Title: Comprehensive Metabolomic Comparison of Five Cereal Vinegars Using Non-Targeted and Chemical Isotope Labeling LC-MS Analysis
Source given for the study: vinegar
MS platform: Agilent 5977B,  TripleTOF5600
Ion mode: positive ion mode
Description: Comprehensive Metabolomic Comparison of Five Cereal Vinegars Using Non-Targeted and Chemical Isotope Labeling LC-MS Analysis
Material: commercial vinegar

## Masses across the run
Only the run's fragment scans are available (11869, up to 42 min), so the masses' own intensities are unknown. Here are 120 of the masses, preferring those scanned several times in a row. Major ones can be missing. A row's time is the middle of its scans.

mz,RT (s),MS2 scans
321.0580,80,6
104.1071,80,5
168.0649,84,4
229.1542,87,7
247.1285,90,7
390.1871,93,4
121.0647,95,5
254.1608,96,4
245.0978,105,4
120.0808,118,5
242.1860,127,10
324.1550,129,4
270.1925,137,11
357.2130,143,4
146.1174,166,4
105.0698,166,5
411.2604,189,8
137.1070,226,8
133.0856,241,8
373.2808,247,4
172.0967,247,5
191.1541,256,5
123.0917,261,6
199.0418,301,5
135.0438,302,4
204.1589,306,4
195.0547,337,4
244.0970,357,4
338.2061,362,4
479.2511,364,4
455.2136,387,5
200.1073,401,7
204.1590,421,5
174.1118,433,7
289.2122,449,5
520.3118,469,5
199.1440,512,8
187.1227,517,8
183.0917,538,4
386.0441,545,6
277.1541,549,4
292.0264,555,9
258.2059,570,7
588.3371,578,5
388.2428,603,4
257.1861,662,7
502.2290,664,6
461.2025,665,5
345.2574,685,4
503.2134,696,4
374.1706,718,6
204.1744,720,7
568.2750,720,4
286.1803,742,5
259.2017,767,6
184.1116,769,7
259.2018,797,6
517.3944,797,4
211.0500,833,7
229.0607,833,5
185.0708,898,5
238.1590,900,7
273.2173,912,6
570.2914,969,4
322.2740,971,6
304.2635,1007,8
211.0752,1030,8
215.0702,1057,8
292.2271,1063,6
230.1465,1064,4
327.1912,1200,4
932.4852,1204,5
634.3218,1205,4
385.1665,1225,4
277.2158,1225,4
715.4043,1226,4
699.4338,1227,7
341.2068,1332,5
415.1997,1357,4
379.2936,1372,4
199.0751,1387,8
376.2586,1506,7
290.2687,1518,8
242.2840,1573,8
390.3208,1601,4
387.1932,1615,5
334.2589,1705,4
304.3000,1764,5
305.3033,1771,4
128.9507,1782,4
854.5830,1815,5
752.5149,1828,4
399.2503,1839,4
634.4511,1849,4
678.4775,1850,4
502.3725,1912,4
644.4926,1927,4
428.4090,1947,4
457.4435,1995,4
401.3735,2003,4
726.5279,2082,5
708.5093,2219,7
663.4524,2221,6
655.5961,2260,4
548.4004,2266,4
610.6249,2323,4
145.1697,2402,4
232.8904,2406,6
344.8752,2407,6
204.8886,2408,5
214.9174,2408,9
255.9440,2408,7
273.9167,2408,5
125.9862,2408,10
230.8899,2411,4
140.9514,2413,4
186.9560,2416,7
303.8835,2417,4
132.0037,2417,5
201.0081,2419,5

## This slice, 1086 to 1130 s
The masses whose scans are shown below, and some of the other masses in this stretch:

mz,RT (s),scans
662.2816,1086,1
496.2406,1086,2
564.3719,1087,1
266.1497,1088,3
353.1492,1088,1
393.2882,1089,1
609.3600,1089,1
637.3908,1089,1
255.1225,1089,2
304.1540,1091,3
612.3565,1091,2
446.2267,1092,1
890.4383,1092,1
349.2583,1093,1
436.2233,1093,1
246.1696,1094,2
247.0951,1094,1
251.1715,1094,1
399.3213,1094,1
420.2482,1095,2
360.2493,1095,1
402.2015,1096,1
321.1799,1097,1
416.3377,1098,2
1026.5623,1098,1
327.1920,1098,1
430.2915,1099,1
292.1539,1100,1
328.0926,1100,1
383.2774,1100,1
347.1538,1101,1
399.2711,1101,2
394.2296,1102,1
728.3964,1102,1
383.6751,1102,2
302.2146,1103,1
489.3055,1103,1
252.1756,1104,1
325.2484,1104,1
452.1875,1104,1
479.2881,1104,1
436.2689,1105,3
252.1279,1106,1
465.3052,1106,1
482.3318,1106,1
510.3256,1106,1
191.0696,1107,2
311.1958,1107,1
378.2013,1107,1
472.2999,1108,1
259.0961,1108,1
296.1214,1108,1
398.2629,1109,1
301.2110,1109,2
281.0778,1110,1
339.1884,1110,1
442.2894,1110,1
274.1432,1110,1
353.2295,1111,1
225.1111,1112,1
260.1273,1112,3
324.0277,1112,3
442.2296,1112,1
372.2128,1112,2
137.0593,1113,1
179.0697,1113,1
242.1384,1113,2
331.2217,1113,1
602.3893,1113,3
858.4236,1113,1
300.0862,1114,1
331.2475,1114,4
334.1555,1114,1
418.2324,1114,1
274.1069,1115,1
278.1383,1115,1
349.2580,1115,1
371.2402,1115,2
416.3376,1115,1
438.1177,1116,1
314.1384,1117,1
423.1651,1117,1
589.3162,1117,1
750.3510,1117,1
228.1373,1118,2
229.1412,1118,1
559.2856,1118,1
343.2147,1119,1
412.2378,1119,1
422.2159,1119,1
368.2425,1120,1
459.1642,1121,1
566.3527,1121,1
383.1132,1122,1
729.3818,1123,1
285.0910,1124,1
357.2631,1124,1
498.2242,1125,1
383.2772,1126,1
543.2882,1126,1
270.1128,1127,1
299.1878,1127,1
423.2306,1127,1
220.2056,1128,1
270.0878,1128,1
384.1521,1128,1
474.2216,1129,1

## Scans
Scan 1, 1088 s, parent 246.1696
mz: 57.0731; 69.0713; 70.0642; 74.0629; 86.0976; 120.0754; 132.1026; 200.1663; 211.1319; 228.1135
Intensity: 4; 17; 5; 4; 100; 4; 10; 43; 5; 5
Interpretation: Ion formula probably C12H24NO4+. This spectrum alone may not be enough to confirm it. Confidence 0.69.
Peaks: 211.1319 C12H19O3+ loss of H2O + NH3; 132.1026 C6H14NO2+ loss of C6H10O2; 86.0976 C5H12N+ loss of C7H12O4; 70.0642 C4H8N+ loss of C8H16O4

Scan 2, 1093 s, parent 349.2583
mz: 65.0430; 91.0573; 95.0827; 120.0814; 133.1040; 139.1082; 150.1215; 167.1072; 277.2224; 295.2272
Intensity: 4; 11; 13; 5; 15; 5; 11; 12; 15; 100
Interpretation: Ion formula probably C18H37O6+. Confidence 0.60.
Peaks: 295.2272 C18H31O3+ loss of 3 H2O; 167.1072 C10H15O2+
Chance of each structure for C18H36O6 [M+H]+: 9,10,12,13-Tetrahydroxyoctadecanoic acid, CCCCCC(O)C(O)CC(O)C(O)CCCCCCCC(=O)O 39%; not listed 61%

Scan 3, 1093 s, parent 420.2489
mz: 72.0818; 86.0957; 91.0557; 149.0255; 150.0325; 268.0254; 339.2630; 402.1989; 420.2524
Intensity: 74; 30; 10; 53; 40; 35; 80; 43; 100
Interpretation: Fragments with one fitting formula: 86.0957 C5H12N+, 72.0818 C4H10N+. Possible markers: 86.0957 (leucine or isoleucine immonium).

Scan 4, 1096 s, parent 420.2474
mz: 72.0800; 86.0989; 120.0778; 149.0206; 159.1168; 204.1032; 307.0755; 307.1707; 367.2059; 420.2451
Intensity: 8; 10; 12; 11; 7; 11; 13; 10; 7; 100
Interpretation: Fragments with one fitting formula: 159.1168 C12H15+, 72.0800 C4H10N+.

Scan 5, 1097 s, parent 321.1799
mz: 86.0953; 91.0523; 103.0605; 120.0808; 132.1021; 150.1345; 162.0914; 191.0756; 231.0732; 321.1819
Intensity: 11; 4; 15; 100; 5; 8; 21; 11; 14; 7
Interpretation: C17H25N2O4+; most likely C17H24N2O4 as [M+H]+. No structure assigned. Confidence 0.92.
Peaks: 321.1819 precursor; 162.0914 C10H12NO+ loss of C7H13NO3; 132.1021 C6H14NO2+ loss of C11H11NO2; 120.0808 C8H10N+; 86.0953 C5H12N+

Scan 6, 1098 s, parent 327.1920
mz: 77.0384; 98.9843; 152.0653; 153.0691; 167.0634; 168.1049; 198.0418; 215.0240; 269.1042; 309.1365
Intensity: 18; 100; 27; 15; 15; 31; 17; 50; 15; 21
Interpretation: Fragments with one fitting formula: 77.0384 C6H5+.

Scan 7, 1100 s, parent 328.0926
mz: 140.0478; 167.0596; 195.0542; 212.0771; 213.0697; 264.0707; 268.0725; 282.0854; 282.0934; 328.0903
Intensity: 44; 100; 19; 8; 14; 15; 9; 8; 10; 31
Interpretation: C16H14N3O5+; most likely C16H13N3O5 as [M+H]+. No structure assigned. Confidence 0.98.
Peaks: 328.0903 precursor; 282.0854 C15H12N3O3+ loss of CH2O2; 268.0725 C14H10N3O3+ loss of C2H4O2; 195.0542 C12H7N2O+ loss of C4H7NO4; 167.0596 C11H7N2+ loss of C5H7NO5
Chance of each structure for C16H13N3O5 [M+H]+: O=C(O)CC(NC(=O)c1nccc2c1[nH]c1ccccc12)C(=O)O (in silico) 11%; O=C(O)CC(NC(=O)c1cc2c(cn1)[nH]c1ccccc12)C(=O)O (in silico) 4%; not listed 85%

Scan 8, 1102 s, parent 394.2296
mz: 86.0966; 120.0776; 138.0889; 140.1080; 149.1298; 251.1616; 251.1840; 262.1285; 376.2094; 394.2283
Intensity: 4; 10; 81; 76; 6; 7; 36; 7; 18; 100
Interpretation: Fragments with one fitting formula: 140.1080 C8H14NO+, 86.0966 C5H12N+.

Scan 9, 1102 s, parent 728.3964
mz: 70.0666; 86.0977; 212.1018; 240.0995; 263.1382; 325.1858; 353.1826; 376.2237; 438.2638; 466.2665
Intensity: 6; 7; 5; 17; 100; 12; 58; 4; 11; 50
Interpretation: C36H54N7O9+; most likely C36H53N7O9 as [M+H]+. No structure assigned. Confidence 0.97.
Peaks: 466.2665 C22H36N5O6+; 263.1382 C14H19N2O3+; 86.0977 C5H12N+
Chance of each structure for C36H53N7O9 [M+H]+: CCC(C)C(NC(=O)C(CCC(N)=O)NC(=O)C1CCC(=O)N1)C(=O)NC(C(=O)N1CCCC1C(=O)NC(Cc1ccccc1)C(=O)O)C(C)CC (in silico) 10%; not listed 90%

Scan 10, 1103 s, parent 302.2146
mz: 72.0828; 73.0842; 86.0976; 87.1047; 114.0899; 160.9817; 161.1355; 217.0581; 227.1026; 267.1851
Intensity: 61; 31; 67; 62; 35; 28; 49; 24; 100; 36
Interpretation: Fragments with one fitting formula: 86.0976 C5H12N+. Possible markers: 86.0976 (leucine or isoleucine immonium).

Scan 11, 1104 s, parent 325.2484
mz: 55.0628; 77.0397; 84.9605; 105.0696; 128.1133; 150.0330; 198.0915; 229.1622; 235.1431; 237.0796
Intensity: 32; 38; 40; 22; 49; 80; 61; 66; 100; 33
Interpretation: Fragments with one fitting formula: 105.0696 C8H9+, 77.0397 C6H5+.

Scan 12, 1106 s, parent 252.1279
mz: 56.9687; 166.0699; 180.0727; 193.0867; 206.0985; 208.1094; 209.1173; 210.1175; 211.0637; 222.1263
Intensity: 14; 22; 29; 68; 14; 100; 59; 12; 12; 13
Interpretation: Losses from the precursor: C2H2O to 210.1175.

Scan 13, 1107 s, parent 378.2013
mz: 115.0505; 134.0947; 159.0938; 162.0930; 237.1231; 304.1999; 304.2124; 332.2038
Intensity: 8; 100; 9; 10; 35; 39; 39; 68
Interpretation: Losses from the precursor: C2H2O3 to 304.1999. Tentative formulas, best first: C15H34NNaO6P+ 0.15.

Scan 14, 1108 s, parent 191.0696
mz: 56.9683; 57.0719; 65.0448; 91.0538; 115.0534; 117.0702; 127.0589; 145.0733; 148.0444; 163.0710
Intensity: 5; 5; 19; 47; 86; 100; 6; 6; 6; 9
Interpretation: C11H11O3+; most likely C11H10O3 as [M+H]+. No structure assigned. Confidence 0.90.
Peaks: 117.0702 C9H9+ loss of C2H2O3; 115.0534 C9H7+ loss of C2H4O3; 91.0538 C7H7+ loss of C4H4O3

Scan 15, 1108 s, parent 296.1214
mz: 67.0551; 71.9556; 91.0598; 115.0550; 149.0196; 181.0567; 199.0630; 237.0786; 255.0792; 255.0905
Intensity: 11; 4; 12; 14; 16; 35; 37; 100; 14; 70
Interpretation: Fragments with one fitting formula: 115.0550 C9H7+, 67.0551 C5H7+.

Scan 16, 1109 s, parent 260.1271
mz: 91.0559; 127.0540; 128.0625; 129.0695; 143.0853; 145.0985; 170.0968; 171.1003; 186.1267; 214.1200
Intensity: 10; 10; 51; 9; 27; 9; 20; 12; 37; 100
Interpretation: C15H18NO3+; most likely C15H17NO3 as [M+H]+. No structure assigned. Confidence 0.95.
Peaks: 186.1267 C13H16N+ loss of C2H2O3; 170.0968 C12H12N+ loss of C3H6O3; 143.0853 C11H11+ loss of C4H7NO3; 129.0695 C10H9+ loss of C5H9NO3; 127.0540 C10H7+ loss of C5H11NO3

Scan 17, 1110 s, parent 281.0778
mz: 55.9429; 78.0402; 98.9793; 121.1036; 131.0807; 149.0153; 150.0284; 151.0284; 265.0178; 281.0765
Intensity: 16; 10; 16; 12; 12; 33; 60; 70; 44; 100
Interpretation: Composition C15H14NaO4+; not identified further. Another ion of the same compound would help confirm this.

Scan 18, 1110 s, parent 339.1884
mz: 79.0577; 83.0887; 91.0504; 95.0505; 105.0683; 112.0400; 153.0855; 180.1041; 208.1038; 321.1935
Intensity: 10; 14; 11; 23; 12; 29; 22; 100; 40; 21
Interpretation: Fragments with one fitting formula: 112.0400 C5H6NO2+.

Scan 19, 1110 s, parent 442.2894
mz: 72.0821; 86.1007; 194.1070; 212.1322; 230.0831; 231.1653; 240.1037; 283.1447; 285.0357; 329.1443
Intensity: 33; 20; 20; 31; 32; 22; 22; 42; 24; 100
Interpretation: Fragments with one fitting formula: 72.0821 C4H10N+.

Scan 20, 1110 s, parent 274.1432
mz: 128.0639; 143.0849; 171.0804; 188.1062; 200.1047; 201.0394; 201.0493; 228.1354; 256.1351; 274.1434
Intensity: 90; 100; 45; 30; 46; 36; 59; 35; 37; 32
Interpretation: Composition C16H20NO3+; not identified further. A better scan would help confirm this.

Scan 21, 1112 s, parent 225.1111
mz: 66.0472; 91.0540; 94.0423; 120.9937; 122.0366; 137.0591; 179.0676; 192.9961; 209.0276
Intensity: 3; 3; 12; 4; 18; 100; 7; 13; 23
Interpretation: [M+H]+ of C12H16O4; best candidate, uncertain: ethyl 3-(4-hydroxy-3-methoxyphenyl)propanoate, CCOC(=O)CCc1ccc(O)c(OC)c1. Confidence 0.65.
Peaks: 137.0591 C8H9O2+ loss of C4H8O2
Chance of each structure for C12H16O4 [M+H]+: ethyl 3-(4-hydroxy-3-methoxyphenyl)propanoate, CCOC(=O)CCc1ccc(O)c(OC)c1 65%; not listed 35%

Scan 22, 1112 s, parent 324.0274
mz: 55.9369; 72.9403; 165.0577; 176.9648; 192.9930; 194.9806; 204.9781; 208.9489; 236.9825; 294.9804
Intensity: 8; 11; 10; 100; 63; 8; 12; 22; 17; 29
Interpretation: Reads as inorganic or metal-containing ion. Confidence 0.80.

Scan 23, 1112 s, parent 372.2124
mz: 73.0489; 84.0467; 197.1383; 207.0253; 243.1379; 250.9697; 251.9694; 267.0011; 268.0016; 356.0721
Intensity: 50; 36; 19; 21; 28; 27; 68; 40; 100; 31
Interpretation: No confident match or formula.

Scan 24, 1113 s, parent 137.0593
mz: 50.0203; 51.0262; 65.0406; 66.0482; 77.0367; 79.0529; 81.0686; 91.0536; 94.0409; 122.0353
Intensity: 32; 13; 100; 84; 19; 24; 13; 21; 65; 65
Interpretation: Composition C8H9O2+; not identified further. Possibly formed in the source. Some main peaks are unassigned, so the spectrum may be mixed.

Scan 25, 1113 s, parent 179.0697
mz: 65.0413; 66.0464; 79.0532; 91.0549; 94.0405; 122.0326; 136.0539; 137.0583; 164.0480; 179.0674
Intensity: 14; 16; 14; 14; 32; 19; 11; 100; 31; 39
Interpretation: C10H11O3+; most likely C10H10O3 as [M+H]+. No structure assigned.

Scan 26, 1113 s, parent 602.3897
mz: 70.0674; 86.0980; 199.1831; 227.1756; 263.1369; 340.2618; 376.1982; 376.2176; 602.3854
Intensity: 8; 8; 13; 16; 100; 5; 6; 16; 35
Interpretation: C32H52N5O6+; most likely C32H51N5O6 as [M+H]+. No structure assigned. Confidence 0.83.
Peaks: 602.3854 precursor; 376.2176 C15H30N5O6+; 376.1982 C18H26N5O4+; 227.1756 C12H23N2O2+

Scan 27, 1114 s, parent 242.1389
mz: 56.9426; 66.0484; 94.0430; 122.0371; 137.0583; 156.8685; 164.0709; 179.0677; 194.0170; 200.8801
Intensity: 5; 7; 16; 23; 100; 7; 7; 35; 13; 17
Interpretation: Comes out with scan 21, and the two masses fit one molecule, C12H16O4, as [M+H]+ there and [M+NH4]+ here. So this ion is probably C12H20NO4+.

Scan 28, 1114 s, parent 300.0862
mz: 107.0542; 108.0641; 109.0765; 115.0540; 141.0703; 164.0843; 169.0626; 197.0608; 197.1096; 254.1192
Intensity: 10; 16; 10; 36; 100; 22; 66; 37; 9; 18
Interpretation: Fragments with one fitting formula: 141.0703 C11H9+, 115.0540 C9H7+, 109.0765 C6H9N2+.

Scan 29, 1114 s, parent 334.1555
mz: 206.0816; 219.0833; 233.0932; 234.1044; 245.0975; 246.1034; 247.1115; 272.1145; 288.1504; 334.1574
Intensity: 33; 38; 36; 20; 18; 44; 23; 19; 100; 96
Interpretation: [M+H]+ of C17H20FN3O3; best candidate, uncertain: Pefloxacin, CCn1cc(C(=O)O)c(=O)c2cc(F)c(N3CCN(C)CC3)cc21. Confidence 0.56.
Peaks: 334.1574 precursor; 288.1504 C16H19FN3O+ loss of CH2O2; 245.0975 C15H14FO2+ loss of C2H7N3O; 233.0932 C12H13N2O3+ loss of C5H8FN; 219.0833 C13H12FO2+ loss of C4H9N3O; 206.0816 C11H12NO3+ loss of C6H9FN2
Chance of each structure for C17H20FN3O3 [M+H]+: Pefloxacin, CCn1cc(C(=O)O)c(=O)c2cc(F)c(N3CCN(C)CC3)cc21 56%; not listed 44%

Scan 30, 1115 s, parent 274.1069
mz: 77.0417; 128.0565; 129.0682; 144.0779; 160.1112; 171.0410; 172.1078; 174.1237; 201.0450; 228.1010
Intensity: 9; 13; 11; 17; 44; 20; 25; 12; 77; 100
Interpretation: C15H16NO4+; most likely C15H15NO4 as [M+H]+. No structure assigned. Confidence 0.82.
Peaks: 228.1010 C14H14NO2+ loss of CH2O2; 160.1112 C11H14N+ loss of C4H2O4

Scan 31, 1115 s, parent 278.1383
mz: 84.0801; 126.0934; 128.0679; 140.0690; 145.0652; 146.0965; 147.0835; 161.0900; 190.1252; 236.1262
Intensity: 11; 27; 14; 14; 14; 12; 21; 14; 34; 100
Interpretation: Losses from the precursor: C5H8O4 to 146.0965. Fragments with one fitting formula: 146.0965 C10H12N+, 84.0801 C5H10N+.

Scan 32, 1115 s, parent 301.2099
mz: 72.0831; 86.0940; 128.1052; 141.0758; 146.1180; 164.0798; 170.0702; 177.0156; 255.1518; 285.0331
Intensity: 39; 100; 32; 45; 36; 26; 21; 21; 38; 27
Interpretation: Not annotated.

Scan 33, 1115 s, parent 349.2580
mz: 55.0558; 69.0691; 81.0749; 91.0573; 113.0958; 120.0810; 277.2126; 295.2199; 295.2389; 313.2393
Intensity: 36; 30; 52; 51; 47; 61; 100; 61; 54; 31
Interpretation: Losses from the precursor: 2 H2O to 313.2393. Fragments with one fitting formula: 120.0810 C8H10N+, 69.0691 C5H9+. Possible markers: 120.0810 (phenylalanine immonium).

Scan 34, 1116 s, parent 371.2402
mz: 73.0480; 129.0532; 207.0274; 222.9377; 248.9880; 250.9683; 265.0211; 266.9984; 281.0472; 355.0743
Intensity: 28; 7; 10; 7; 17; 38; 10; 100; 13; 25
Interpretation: Reads as siloxane background ion. Confidence 0.95.

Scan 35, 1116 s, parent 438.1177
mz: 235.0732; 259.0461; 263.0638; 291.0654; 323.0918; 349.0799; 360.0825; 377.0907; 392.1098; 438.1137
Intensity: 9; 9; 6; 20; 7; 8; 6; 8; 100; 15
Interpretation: Tentative formulas, best first: C15H24N3O10S+ 0.18.

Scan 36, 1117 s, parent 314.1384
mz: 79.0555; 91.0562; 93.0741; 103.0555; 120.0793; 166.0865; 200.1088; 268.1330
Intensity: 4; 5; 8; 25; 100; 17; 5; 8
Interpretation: C18H20NO4+; most likely C18H19NO4 as [M+H]+. No structure assigned. Confidence 0.94.
Peaks: 268.1330 C17H18NO2+ loss of CH2O2; 166.0865 C9H12NO2+ loss of C9H8O2; 103.0555 C8H7+; 79.0555 C6H7+
Chance of each structure for C18H19NO4 [M+H]+: O=C(NC(Cc1ccccc1)C(=O)O)C(O)Cc1ccccc1 (in silico) 13%; O=C(CCc1ccc(O)cc1)NC(Cc1ccccc1)C(=O)O 6%; 2-[[2-(4-methoxyphenyl)acetyl]amino]-3-phenylpropanoic acid, COc1ccc(CC(=O)NC(Cc2ccccc2)C(=O)O)cc1 4%; not listed 77%

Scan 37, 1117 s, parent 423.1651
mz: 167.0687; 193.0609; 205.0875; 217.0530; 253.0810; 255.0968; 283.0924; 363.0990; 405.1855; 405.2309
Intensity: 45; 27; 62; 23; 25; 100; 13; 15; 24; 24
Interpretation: Tentative formulas, best first: C22H23N4O5+ 0.22.

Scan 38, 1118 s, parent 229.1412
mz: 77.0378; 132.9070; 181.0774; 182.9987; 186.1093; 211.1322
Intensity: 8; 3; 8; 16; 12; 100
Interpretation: Losses from the precursor: H2O to 211.1322. Tentative formulas, best first: C12H21O4+ 0.77. If right, neutral C12H20O4, [M+H]+. Assuming C12H21O4+: peaks explained: 211.1322 C12H19O3+, 77.0378 C6H5+.

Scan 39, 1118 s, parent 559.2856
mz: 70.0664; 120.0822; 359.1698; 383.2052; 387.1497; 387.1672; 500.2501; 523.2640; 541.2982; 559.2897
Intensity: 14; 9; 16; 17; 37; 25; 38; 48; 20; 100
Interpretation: Losses from the precursor: 2 H2O to 523.2640. Fragments with one fitting formula: 120.0822 C8H10N+, 70.0664 C4H8N+. Possible markers: 120.0822 (phenylalanine immonium), 70.0664 (proline immonium).

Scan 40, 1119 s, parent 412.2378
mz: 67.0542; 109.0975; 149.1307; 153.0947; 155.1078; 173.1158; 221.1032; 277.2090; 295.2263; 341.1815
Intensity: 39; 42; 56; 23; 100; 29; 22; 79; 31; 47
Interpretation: Fragments with one fitting formula: 155.1078 C9H15O2+, 67.0542 C5H7+.

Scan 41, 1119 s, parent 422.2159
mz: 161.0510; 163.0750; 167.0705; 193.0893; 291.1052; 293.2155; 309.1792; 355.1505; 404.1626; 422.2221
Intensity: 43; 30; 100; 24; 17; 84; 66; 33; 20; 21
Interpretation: Ion formula probably C22H32NO7+. Confidence 0.55.
Peaks: 422.2221 precursor; 167.0705 C9H11O3+; 163.0750 C10H11O2+

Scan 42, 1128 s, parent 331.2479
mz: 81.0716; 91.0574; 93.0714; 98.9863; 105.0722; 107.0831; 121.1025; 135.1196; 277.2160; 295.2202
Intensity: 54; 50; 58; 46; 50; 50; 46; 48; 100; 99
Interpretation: Losses from the precursor: 3 H2O to 277.2160. Fragments with one fitting formula: 121.1025 C9H13+.

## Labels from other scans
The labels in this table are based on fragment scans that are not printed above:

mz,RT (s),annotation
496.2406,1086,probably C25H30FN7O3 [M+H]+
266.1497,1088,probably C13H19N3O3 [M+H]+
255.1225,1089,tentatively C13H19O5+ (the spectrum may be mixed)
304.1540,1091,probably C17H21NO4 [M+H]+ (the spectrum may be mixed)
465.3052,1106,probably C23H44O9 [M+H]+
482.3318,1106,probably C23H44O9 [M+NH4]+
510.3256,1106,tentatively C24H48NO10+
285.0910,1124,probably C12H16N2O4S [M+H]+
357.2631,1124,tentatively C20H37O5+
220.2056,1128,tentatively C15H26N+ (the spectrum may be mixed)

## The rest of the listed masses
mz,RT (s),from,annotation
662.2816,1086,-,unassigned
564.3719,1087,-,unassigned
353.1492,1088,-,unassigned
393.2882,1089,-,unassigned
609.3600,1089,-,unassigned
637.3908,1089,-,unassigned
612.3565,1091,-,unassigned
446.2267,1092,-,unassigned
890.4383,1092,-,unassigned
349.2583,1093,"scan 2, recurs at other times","tentatively C18H37O6+ (perhaps background, or a peak's tail)"
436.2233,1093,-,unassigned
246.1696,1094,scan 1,tentatively C12H24NO4+
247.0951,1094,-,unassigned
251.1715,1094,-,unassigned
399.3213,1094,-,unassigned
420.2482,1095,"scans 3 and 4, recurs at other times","unassigned (perhaps background, or a peak's tail)"
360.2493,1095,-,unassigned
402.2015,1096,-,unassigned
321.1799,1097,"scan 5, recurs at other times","probably C17H24N2O4 [M+H]+ (perhaps background, or a peak's tail)"
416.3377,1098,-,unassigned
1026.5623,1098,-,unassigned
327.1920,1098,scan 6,unassigned
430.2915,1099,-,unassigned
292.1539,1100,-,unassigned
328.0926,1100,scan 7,probably C16H13N3O5 [M+H]+
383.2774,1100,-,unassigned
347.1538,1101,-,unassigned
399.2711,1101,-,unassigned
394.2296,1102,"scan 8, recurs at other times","unassigned (perhaps background, or a peak's tail)"
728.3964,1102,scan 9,probably C36H53N7O9 [M+H]+
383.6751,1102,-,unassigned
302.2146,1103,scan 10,unassigned
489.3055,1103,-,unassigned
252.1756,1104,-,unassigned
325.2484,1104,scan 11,unassigned
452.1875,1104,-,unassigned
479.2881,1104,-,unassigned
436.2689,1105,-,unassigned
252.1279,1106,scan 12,unassigned
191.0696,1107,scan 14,probably C11H10O3 [M+H]+
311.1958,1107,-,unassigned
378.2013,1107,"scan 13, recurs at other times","unassigned (perhaps background, or a peak's tail)"
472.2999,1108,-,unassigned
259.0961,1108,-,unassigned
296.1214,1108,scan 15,unassigned
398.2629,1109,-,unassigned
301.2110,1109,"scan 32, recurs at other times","unassigned (perhaps background, or a peak's tail)"
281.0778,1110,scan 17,probably C15H14NaO4+
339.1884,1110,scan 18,unassigned
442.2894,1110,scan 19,unassigned
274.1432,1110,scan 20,probably C16H20NO3+
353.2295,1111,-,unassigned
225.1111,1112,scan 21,"tentatively ethyl 3-(4-hydroxy-3-methoxyphenyl)propanoate, C12H16O4 [M+H]+"
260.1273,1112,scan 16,probably C15H17NO3 [M+H]+
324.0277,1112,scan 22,probably an inorganic or metal-containing ion
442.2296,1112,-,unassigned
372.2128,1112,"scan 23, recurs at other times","unassigned (perhaps background, or a peak's tail)"
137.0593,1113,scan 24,probably C8H9O2+ (the spectrum may be mixed)
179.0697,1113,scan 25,probably C10H10O3 [M+H]+
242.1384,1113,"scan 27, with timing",probably [M+NH4]+ of the molecule that gives 225.1111 (C12H16O4)
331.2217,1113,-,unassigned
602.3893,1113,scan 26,probably C32H51N5O6 [M+H]+
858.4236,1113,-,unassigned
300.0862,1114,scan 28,unassigned
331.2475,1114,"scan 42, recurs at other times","unassigned (perhaps background, or a peak's tail)"
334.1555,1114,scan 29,"tentatively Pefloxacin, C17H20FN3O3 [M+H]+"
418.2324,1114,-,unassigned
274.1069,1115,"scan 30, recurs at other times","probably C15H15NO4 [M+H]+ (perhaps background, or a peak's tail)"
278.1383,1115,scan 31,unassigned
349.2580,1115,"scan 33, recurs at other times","unassigned (perhaps background, or a peak's tail)"
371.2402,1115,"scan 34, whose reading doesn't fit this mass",unassigned
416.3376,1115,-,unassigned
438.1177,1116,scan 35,unassigned
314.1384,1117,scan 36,probably C18H19NO4 [M+H]+
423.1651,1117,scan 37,unassigned
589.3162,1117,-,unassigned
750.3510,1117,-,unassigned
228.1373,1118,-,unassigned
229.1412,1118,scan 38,unassigned
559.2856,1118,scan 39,unassigned
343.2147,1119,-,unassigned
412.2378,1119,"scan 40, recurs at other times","unassigned (perhaps background, or a peak's tail)"
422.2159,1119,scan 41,tentatively C22H32NO7+
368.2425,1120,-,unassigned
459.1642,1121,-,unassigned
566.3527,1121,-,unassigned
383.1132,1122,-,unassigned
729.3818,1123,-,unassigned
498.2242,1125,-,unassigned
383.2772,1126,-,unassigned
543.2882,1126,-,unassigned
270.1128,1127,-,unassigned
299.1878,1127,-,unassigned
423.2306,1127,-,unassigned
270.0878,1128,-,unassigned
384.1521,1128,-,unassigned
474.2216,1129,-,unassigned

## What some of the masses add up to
- At 1112 s, 2 masses probably come from one molecule, tentatively ethyl 3-(4-hydroxy-3-methoxyphenyl)propanoate (C12H16O4): 225.1111 [M+H]+ and 242.1384 [M+NH4]+.